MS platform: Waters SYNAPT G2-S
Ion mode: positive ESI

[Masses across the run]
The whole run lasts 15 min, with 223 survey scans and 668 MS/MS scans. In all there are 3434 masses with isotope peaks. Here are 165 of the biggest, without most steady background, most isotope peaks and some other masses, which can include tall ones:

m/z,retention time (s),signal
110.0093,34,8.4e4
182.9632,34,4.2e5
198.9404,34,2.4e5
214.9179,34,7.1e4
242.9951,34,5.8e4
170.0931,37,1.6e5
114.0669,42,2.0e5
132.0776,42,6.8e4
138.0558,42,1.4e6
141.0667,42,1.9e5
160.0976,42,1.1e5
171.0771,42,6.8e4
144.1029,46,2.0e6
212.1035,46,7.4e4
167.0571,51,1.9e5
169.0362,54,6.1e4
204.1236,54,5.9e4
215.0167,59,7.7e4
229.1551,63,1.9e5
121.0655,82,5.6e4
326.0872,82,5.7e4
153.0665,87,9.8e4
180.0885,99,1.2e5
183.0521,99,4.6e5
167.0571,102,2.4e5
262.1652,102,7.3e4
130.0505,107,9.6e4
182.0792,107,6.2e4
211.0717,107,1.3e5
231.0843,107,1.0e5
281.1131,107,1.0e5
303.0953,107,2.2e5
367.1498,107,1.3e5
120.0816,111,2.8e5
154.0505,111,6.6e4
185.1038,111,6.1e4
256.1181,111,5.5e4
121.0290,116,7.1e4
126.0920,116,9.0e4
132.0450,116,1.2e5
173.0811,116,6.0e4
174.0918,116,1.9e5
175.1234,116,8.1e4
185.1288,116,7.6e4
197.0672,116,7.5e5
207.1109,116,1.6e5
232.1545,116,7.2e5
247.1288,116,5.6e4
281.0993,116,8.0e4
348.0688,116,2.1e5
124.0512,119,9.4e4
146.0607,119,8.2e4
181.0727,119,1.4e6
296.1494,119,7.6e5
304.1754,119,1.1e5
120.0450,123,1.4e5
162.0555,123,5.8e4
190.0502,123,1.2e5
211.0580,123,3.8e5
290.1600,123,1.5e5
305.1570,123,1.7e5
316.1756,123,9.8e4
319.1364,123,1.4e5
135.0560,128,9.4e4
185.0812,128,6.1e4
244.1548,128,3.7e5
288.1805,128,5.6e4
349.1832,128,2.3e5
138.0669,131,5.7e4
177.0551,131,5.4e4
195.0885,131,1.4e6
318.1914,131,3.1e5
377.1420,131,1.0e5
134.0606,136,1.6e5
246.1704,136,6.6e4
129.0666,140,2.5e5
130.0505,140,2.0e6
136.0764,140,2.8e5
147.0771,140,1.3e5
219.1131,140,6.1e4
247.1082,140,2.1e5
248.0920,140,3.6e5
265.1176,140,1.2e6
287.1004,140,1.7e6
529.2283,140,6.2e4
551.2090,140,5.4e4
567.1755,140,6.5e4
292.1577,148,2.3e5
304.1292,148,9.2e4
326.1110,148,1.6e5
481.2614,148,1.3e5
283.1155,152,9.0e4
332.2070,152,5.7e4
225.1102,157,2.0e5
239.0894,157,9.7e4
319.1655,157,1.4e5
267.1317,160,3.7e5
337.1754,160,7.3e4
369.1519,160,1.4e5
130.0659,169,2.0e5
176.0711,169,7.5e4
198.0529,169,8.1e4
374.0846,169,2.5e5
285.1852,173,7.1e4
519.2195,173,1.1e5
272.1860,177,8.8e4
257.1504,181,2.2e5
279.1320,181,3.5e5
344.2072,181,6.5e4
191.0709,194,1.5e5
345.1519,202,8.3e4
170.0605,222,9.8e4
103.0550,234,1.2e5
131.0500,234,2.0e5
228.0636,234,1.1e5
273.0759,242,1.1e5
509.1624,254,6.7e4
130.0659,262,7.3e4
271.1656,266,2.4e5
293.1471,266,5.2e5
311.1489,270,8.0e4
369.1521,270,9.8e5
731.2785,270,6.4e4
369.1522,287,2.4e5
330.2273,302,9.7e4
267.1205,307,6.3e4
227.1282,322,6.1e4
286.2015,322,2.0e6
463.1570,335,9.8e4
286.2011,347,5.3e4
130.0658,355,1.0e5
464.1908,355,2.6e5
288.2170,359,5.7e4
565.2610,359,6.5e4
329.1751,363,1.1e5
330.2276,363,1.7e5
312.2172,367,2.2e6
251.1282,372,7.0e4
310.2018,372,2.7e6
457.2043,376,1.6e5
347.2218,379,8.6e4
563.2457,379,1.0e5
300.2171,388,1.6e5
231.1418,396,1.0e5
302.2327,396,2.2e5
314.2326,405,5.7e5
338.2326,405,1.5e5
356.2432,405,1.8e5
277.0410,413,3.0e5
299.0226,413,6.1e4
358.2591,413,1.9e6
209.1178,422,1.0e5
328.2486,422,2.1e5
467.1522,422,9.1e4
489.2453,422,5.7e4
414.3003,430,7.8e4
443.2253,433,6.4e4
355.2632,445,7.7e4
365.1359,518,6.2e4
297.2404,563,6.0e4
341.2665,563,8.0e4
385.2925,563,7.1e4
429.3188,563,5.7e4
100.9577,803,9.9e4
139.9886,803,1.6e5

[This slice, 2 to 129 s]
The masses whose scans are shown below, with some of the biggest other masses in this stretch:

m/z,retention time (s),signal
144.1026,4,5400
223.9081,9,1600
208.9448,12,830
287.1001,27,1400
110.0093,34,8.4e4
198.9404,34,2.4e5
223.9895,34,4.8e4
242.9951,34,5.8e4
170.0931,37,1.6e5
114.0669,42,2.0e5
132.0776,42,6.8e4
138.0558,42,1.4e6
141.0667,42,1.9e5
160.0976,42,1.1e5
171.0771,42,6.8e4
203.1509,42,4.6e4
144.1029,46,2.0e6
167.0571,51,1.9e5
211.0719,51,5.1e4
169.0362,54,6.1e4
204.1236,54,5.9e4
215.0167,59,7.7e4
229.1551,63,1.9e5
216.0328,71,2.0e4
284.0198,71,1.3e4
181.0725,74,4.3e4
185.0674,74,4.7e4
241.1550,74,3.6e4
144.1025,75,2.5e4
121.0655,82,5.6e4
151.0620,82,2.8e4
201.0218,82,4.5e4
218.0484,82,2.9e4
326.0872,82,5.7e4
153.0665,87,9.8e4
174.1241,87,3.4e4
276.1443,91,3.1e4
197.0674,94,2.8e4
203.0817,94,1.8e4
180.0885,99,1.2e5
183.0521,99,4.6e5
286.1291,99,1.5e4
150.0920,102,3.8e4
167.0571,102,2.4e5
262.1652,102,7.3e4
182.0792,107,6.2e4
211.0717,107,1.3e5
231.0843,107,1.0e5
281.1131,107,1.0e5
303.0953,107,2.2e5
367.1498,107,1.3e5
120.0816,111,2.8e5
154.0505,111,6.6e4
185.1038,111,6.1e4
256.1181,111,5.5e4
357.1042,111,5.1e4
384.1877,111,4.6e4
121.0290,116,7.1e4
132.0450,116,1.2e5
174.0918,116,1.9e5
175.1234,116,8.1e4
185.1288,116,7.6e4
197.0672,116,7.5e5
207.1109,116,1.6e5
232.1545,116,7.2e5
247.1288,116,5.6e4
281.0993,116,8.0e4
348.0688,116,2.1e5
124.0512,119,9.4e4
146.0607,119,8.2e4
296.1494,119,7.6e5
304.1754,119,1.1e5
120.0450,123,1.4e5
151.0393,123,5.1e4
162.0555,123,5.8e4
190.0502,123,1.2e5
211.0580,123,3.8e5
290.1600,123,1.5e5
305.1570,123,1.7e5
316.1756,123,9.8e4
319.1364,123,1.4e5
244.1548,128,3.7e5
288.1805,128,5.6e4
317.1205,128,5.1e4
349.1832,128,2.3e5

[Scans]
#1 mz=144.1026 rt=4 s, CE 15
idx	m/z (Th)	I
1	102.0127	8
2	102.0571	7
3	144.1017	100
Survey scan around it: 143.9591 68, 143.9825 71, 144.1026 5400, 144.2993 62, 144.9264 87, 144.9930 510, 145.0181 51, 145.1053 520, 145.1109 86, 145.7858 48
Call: Composition C7H14NO2+; not identified further. This scan alone may not settle the call.

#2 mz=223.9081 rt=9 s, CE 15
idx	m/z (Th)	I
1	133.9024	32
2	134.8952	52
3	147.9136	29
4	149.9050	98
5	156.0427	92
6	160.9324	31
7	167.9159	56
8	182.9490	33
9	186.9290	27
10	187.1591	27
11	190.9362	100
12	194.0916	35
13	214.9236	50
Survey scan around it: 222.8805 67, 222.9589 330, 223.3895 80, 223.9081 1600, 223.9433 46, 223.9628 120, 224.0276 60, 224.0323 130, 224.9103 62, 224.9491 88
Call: Likely inorganic or metal-containing ion. This scan alone may not settle the call. Estimated probability 0.78.

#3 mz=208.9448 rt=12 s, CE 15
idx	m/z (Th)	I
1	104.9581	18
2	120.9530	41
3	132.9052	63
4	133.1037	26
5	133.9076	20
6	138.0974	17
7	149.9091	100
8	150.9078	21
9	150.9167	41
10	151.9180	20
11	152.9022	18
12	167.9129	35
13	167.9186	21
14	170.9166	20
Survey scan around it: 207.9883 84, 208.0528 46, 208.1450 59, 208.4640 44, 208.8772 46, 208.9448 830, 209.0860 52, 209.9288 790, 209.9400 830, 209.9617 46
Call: Likely inorganic or metal-containing ion. This scan alone may not settle the call. Estimated probability 0.78.

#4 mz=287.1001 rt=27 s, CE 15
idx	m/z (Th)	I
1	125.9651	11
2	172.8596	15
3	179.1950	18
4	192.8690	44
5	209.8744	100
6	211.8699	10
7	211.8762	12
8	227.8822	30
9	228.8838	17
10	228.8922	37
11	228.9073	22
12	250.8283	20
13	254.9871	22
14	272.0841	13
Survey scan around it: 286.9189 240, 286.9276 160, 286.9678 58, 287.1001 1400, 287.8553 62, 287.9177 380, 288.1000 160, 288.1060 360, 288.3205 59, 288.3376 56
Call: No confident formula. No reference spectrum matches.

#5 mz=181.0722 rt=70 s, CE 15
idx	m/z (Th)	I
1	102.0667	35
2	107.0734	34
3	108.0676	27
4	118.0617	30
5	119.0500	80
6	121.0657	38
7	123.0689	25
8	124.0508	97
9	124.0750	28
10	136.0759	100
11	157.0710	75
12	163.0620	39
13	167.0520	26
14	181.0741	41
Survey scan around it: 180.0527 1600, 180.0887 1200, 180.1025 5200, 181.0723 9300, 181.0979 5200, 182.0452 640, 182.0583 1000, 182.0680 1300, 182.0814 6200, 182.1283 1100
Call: Ion formula probably C7H9N4O2+.

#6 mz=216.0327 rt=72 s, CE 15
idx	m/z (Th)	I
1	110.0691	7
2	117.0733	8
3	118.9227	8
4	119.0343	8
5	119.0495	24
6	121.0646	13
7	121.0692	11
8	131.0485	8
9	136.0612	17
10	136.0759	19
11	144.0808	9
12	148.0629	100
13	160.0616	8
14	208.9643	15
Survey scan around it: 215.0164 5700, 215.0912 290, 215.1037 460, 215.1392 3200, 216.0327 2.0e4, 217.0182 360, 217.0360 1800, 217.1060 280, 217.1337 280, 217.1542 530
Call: Precursor loses SO3 to 136.0759. No confident formula. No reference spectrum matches.

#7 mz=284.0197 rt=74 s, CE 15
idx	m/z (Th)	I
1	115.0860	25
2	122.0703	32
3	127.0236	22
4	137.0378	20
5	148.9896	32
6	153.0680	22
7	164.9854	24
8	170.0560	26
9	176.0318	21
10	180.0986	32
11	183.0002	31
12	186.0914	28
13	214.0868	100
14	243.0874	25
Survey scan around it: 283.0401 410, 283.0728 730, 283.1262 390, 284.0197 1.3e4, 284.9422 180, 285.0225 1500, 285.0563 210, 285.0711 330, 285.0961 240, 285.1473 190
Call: Ion formula probably C9H11NNaO6S+. Another ion of the same compound would help confirm this. Much of the strong signal is not assigned to this ion.

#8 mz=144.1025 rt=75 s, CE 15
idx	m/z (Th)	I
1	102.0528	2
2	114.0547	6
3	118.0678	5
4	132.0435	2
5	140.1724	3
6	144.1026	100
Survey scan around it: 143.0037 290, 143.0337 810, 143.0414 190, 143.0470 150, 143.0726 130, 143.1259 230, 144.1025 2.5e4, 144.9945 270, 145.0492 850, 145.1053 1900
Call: Ion formula probably C7H14NO2+.

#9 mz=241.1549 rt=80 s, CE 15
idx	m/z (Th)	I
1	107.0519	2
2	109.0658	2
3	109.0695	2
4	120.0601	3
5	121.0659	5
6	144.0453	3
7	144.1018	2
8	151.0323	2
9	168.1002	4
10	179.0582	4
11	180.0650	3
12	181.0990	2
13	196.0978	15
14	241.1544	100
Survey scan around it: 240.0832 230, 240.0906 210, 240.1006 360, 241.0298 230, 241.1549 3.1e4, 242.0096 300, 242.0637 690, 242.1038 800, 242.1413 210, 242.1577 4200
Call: Ion formula probably C12H21N2O3+. This scan alone may not settle the call.

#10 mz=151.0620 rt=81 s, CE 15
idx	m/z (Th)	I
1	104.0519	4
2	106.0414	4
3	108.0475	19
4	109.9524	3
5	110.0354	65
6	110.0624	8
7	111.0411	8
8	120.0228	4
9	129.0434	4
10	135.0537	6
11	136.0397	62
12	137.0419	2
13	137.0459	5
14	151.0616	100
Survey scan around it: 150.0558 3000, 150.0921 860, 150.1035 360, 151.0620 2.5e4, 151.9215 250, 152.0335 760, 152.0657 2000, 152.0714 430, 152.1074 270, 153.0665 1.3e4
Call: Ion formula probably C6H7N4O+. This scan alone may not settle the call.

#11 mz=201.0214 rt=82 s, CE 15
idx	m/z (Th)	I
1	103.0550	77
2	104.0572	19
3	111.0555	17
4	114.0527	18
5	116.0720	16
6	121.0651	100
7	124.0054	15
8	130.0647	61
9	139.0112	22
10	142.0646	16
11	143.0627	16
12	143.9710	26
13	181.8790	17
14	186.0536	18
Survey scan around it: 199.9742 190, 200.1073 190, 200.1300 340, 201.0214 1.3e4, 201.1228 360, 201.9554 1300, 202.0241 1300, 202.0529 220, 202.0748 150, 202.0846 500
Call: Precursor loses SO3 to 121.0651. By mass alone: 103.0550 C8H7+. No confident formula. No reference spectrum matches.

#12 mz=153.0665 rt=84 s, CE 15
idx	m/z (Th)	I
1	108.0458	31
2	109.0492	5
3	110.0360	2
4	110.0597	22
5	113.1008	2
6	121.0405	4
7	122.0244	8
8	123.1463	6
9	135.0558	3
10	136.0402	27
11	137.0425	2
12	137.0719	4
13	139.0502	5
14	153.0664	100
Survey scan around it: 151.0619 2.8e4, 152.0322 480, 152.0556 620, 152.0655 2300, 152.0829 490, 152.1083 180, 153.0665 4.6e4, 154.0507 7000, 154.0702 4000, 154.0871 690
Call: Likely N1-Methyl-2-pyridone-5-carboxamide, Cn1cc(C(N)=O)ccc1=O (C7H8N2O2, [M+H]+). Estimated probability 0.81. Likely class: Pyridines and derivatives.
Peak formulas, by exact mass: m/z 108.0458 C6H6NO+ (loss of CH3NO); m/z 110.0597 C6H8NO+ (loss of HNCO); m/z 121.0405 C6H5N2O+ (loss of CH4O); m/z 122.0244 C6H4NO2+ (loss of CH5N); m/z 135.0558 C7H7N2O+ (loss of H2O); m/z 136.0402 C7H6NO2+ (loss of NH3); m/z 139.0502 C6H7N2O2+ (loss of CH2); m/z 153.0664 C7H9N2O2+ precursor
Structure candidates for C7H8N2O2 [M+H]+, most likely first: 0.81 N1-Methyl-2-pyridone-5-carboxamide, Cn1cc(C(N)=O)ccc1=O; 0.19 none of these

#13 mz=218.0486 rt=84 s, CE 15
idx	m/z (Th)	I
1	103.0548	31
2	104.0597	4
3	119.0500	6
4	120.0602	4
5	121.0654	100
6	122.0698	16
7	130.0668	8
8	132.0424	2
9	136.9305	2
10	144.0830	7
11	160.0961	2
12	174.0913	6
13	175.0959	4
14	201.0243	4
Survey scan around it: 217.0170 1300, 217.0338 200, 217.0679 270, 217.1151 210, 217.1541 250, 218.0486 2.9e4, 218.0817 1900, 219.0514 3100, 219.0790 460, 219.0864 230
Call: Ion formula probably C8H12NO4S+. This spectrum alone may not be enough to confirm it. Estimated probability 0.81.
Peak formulas, by exact mass: m/z 103.0548 C8H7+; m/z 119.0500 C8H7O+; m/z 121.0654 C8H9O+ (loss of H3NO3S)

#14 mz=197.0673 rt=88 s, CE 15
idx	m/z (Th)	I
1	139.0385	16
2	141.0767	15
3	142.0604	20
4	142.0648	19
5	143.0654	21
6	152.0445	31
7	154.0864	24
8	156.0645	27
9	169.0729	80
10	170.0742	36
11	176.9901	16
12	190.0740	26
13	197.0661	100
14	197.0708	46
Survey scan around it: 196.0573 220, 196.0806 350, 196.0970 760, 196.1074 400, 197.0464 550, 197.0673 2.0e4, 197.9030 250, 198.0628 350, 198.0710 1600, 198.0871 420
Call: Ion formula probably C7H9N4O3+. This scan alone may not settle the call.

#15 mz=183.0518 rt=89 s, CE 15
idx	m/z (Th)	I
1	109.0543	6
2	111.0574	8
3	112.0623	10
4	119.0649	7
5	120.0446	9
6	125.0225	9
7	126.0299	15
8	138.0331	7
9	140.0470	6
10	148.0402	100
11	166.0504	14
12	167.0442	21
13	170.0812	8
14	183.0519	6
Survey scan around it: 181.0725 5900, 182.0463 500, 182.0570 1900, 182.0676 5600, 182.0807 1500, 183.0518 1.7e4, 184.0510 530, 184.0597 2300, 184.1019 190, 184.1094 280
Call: Composition C6H7N4O3+; not identified further. This scan alone may not settle the call. Much of the strong signal is not assigned to this ion.

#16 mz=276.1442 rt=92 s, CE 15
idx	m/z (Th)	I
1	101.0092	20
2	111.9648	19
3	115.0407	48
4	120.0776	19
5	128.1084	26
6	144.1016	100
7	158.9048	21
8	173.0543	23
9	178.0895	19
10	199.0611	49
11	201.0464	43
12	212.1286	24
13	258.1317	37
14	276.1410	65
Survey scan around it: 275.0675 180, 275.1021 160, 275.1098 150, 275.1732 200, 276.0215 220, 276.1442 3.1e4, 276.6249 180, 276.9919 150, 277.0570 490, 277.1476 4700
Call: Precursor loses CH2O2 + H2O to 212.1286, C5H8O4 to 144.1016. By mass alone: 128.1084 C7H14NO+. No confident formula. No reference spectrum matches.

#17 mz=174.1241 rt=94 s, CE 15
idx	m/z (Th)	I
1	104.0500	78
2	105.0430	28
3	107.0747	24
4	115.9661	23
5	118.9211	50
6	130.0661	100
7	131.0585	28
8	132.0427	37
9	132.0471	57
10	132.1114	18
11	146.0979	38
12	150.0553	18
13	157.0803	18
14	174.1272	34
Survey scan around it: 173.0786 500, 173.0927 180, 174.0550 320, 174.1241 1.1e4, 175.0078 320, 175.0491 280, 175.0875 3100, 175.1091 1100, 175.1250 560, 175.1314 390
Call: No confident formula. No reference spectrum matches.

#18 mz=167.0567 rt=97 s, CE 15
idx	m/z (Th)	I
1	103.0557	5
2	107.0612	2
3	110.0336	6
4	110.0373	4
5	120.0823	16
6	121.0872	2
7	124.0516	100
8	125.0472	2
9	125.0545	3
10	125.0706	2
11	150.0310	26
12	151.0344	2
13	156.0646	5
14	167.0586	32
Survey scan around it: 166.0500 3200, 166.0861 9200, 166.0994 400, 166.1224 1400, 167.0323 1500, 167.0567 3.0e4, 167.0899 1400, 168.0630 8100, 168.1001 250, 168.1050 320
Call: Precursor loses NH3 to 150.0310, HNCO to 124.0516. By mass alone: 110.0336 C4H4N3O+. No confident formula. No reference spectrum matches.

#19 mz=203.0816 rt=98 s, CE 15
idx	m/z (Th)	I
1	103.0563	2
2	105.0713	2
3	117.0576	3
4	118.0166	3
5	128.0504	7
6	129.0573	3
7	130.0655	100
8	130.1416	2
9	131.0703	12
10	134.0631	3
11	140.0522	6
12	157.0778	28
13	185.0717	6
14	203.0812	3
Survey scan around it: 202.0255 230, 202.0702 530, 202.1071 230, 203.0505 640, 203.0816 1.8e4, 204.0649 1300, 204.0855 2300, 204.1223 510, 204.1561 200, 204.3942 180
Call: Ion C11H11N2O2+, likely [M+H]+ of C11H10N2O2; structure open. This scan alone may not settle the call. Estimated probability 0.83.
Peak formulas, by exact mass: m/z 128.0504 C9H6N+ (loss of C2H5NO2); m/z 130.0655 C9H8N+ (loss of C2H3NO2); m/z 185.0717 C11H9N2O+ (loss of H2O); m/z 203.0812 C11H11N2O2+ precursor

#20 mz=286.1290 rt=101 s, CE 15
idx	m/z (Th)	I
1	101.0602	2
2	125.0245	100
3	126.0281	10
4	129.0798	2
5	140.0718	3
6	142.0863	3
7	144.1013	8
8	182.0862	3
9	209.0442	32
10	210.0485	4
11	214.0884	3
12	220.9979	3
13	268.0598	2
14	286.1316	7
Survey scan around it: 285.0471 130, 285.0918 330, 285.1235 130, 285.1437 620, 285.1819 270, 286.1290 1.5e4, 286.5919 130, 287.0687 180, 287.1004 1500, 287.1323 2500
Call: Ion formula probably C13H20NO6+. Estimated probability 0.81.
Peak formulas, by exact mass: m/z 125.0245 C6H5O3+; m/z 144.1013 C7H14NO2+; m/z 209.0442 C10H9O5+; m/z 286.1316 C13H20NO6+ precursor

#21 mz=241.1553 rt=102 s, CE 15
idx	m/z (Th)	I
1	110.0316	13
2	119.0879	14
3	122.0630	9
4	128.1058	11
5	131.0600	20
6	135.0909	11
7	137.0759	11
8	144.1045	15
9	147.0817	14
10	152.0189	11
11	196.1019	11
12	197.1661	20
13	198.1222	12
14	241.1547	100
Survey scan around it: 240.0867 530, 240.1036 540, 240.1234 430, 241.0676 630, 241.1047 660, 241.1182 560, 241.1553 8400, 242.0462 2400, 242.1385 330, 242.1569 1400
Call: Ion formula probably C12H21N2O3+. This spectrum alone may not be enough to confirm it.

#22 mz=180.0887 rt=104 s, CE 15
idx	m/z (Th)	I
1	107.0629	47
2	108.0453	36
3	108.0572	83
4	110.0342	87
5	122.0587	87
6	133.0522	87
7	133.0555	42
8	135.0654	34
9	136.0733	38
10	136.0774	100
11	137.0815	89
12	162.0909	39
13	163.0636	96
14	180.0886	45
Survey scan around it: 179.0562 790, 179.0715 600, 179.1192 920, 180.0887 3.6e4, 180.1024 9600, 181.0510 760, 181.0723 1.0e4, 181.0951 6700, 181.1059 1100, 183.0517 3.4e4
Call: Composition C7H10N5O+; not identified further. This scan alone may not settle the call.

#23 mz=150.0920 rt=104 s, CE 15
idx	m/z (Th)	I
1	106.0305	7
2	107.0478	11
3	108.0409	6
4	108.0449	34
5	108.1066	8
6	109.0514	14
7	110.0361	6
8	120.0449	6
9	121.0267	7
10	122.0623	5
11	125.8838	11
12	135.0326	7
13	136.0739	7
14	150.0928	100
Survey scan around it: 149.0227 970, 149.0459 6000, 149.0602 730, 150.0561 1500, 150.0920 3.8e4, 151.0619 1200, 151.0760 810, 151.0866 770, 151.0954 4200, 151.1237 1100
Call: Ion formula probably C9H12NO+.

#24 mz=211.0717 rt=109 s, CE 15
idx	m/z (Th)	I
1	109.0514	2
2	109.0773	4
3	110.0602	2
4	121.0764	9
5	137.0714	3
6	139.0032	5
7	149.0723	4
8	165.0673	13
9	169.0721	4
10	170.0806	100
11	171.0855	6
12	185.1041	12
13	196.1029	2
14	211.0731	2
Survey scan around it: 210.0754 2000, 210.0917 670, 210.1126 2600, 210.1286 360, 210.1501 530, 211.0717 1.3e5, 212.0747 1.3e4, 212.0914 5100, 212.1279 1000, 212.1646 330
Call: Composition C9H11N2O4+; not identified further. This scan alone may not settle the call. Much of the strong signal is not assigned to this ion.

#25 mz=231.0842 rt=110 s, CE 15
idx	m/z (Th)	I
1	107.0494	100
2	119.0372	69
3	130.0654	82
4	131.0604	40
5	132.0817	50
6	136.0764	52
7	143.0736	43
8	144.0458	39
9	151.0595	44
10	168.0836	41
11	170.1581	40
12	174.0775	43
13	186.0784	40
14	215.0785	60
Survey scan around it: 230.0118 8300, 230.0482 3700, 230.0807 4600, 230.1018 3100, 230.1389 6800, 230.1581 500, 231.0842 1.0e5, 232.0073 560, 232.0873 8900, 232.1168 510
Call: No confident formula. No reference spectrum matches.

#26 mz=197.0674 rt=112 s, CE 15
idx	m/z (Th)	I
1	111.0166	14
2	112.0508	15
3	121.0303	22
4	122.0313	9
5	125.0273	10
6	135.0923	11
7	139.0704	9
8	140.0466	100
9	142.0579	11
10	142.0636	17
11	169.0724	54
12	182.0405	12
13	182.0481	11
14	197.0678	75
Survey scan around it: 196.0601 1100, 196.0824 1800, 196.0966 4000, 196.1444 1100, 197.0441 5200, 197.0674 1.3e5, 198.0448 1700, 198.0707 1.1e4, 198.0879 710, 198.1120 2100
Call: Ion formula probably C7H9N4O3+.

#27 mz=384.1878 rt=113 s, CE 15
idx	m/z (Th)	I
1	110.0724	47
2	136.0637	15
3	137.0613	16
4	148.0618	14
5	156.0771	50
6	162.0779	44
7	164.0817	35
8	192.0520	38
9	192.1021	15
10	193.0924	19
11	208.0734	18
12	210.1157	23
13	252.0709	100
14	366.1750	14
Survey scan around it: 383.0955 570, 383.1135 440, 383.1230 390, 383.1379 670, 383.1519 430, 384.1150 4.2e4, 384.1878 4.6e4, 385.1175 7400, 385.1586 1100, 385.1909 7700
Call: No confident formula. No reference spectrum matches. The spectrum may be mixed.

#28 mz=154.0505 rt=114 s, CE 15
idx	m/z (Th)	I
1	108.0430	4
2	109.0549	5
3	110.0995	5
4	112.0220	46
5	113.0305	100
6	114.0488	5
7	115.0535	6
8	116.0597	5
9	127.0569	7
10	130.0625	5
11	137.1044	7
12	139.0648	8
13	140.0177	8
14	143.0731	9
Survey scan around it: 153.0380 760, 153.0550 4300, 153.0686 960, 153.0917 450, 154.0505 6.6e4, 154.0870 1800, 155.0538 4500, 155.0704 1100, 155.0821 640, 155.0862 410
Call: Composition C7H8NO3+; not identified further. This scan alone may not settle the call. Much of the strong signal is not assigned to this ion.

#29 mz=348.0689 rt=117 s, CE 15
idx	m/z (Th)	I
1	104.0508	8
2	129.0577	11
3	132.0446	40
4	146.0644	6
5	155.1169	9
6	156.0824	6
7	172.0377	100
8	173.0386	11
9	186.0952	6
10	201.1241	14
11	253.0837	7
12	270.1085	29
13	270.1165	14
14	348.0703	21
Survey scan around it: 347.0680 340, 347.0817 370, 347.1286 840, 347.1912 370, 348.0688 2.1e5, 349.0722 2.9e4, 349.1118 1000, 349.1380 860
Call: Ion C14H15NNaO8+, likely [M+Na]+ of C14H15NO8; structure open. Estimated probability 0.72. Likely class: Organooxygen compounds. This scan alone may not settle the call.
Peak formulas, by exact mass: m/z 104.0508 C7H6N+; m/z 132.0446 C8H6NO+; m/z 172.0377 C8H7NNaO2+; m/z 348.0703 C14H15NNaO8+ precursor

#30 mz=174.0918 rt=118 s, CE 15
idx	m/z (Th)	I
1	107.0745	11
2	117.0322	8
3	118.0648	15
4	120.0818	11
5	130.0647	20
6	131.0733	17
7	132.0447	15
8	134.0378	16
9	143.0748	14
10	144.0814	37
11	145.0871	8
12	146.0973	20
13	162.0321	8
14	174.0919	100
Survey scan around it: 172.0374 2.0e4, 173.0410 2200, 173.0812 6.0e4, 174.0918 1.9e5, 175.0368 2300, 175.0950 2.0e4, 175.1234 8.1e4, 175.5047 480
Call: Ion formula probably C11H12NO+. Estimated probability 0.58.
Peak formulas, by exact mass: m/z 117.0322 C8H5O+ (loss of C3H7N); m/z 118.0648 C8H8N+ (loss of C3H4O); m/z 120.0818 C8H10N+ (loss of C3H2O); m/z 130.0647 C9H8N+ (loss of C2H4O); m/z 132.0447 C8H6NO+ (loss of C3H6); m/z 144.0814 C10H10N+ (loss of CH2O); m/z 146.0973 C10H12N+ (loss of CO); m/z 174.0919 C11H12NO+ precursor

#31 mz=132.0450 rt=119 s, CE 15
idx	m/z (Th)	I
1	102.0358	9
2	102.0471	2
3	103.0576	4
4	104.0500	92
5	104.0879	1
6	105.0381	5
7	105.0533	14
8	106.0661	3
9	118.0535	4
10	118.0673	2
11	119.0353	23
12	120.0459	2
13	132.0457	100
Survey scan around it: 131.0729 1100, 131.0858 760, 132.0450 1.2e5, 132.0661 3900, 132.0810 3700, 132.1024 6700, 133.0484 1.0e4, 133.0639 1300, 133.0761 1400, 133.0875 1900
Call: Appears at about the same time as scan 29, whose fragments include this mass, so it may be a piece broken off in the ion source. Going by this scan only: Precursor loses CO to 104.0500. By mass alone: 104.0500 C7H6N+. Formula candidates: C8H6NO+, score 0.95. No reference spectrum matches.

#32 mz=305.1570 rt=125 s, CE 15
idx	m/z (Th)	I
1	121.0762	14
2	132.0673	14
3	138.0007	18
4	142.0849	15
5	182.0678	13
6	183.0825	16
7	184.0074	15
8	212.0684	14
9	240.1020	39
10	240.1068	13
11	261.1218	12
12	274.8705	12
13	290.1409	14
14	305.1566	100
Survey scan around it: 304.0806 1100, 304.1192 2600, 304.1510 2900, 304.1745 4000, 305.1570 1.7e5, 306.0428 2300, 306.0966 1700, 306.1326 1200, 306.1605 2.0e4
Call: No confident formula. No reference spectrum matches.

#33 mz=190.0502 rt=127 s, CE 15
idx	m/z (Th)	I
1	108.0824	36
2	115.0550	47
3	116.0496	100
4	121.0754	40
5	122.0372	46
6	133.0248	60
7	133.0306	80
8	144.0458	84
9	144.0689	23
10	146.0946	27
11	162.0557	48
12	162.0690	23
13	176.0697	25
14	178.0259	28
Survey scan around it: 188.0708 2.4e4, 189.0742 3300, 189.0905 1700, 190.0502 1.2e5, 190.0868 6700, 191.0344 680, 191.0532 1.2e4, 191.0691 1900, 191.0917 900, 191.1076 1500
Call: Ion formula probably C10H8NO3+. Much of the strong signal is not assigned to this ion.

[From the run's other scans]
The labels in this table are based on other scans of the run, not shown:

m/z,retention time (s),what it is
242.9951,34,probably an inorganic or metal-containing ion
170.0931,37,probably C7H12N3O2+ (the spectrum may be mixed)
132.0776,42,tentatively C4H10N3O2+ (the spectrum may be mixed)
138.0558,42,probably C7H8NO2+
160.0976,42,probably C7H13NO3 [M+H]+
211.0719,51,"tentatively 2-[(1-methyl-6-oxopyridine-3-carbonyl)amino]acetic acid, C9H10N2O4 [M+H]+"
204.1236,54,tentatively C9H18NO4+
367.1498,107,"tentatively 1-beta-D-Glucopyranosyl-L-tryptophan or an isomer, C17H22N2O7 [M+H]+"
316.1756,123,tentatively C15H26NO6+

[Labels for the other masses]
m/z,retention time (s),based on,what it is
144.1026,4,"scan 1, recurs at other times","probably C7H14NO2+ (perhaps background, or a peak's tail)"
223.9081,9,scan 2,probably an inorganic or metal-containing ion
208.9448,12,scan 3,probably an inorganic or metal-containing ion
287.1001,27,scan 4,unlabelled
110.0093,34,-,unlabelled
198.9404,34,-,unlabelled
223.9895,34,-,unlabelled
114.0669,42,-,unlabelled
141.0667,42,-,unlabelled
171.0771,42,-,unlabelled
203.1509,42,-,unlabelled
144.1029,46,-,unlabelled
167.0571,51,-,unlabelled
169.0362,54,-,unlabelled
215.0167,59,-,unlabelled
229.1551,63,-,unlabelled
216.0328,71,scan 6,unlabelled
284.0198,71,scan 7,tentatively C9H11NNaO6S+ (the spectrum may be mixed)
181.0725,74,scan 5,tentatively C7H9N4O2+
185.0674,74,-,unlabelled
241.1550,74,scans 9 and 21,tentatively C12H21N2O3+
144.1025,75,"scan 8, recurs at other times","tentatively C7H14NO2+ (perhaps background, or a peak's tail)"
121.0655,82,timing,probably an in-source fragment of the molecule that gives 218.0484 (tentatively C8H12NO4S+)
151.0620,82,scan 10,tentatively C6H7N4O+
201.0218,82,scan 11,unlabelled
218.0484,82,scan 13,tentatively C8H12NO4S+
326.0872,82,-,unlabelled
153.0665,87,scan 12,"likely N1-Methyl-2-pyridone-5-carboxamide, C7H8N2O2 [M+H]+"
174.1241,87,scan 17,unlabelled
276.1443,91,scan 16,unlabelled
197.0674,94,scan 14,tentatively C7H9N4O3+
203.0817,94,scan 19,probably C11H10N2O2 [M+H]+
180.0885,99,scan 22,probably C7H10N5O+
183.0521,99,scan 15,probably C6H7N4O3+ (the spectrum may be mixed)
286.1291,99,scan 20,tentatively C13H20NO6+
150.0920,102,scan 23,tentatively C9H12NO+
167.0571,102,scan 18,unlabelled
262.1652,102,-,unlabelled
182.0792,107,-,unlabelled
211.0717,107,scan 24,probably C9H11N2O4+ (the spectrum may be mixed)
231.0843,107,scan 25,unlabelled
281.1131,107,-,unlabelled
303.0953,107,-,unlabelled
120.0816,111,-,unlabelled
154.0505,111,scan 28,probably C7H8NO3+ (the spectrum may be mixed)
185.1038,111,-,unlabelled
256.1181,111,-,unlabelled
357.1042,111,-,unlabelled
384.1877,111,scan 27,unlabelled
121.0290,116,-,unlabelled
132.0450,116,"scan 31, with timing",probably an in-source fragment of the molecule that gives 348.0688 (C14H15NO8)
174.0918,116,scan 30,tentatively C11H12NO+
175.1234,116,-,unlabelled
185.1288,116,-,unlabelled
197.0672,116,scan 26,tentatively C7H9N4O3+
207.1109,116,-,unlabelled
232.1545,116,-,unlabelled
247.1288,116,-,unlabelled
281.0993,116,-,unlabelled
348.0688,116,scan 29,probably C14H15NO8 [M+Na]+
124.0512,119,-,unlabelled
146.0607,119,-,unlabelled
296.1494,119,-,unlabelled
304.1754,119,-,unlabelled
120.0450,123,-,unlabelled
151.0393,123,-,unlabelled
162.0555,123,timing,probably an in-source fragment of the molecule that gives 190.0502 (tentatively C10H8NO3+)
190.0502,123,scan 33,tentatively C10H8NO3+ (the spectrum may be mixed)
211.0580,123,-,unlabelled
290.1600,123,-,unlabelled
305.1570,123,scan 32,unlabelled
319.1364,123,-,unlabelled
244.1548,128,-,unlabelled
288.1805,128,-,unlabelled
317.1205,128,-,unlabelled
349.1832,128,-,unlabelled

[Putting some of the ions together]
- At 116 s, 2 masses probably come from one molecule, C14H15NO8: 348.0688 [M+Na]+ and 132.0450 fragment.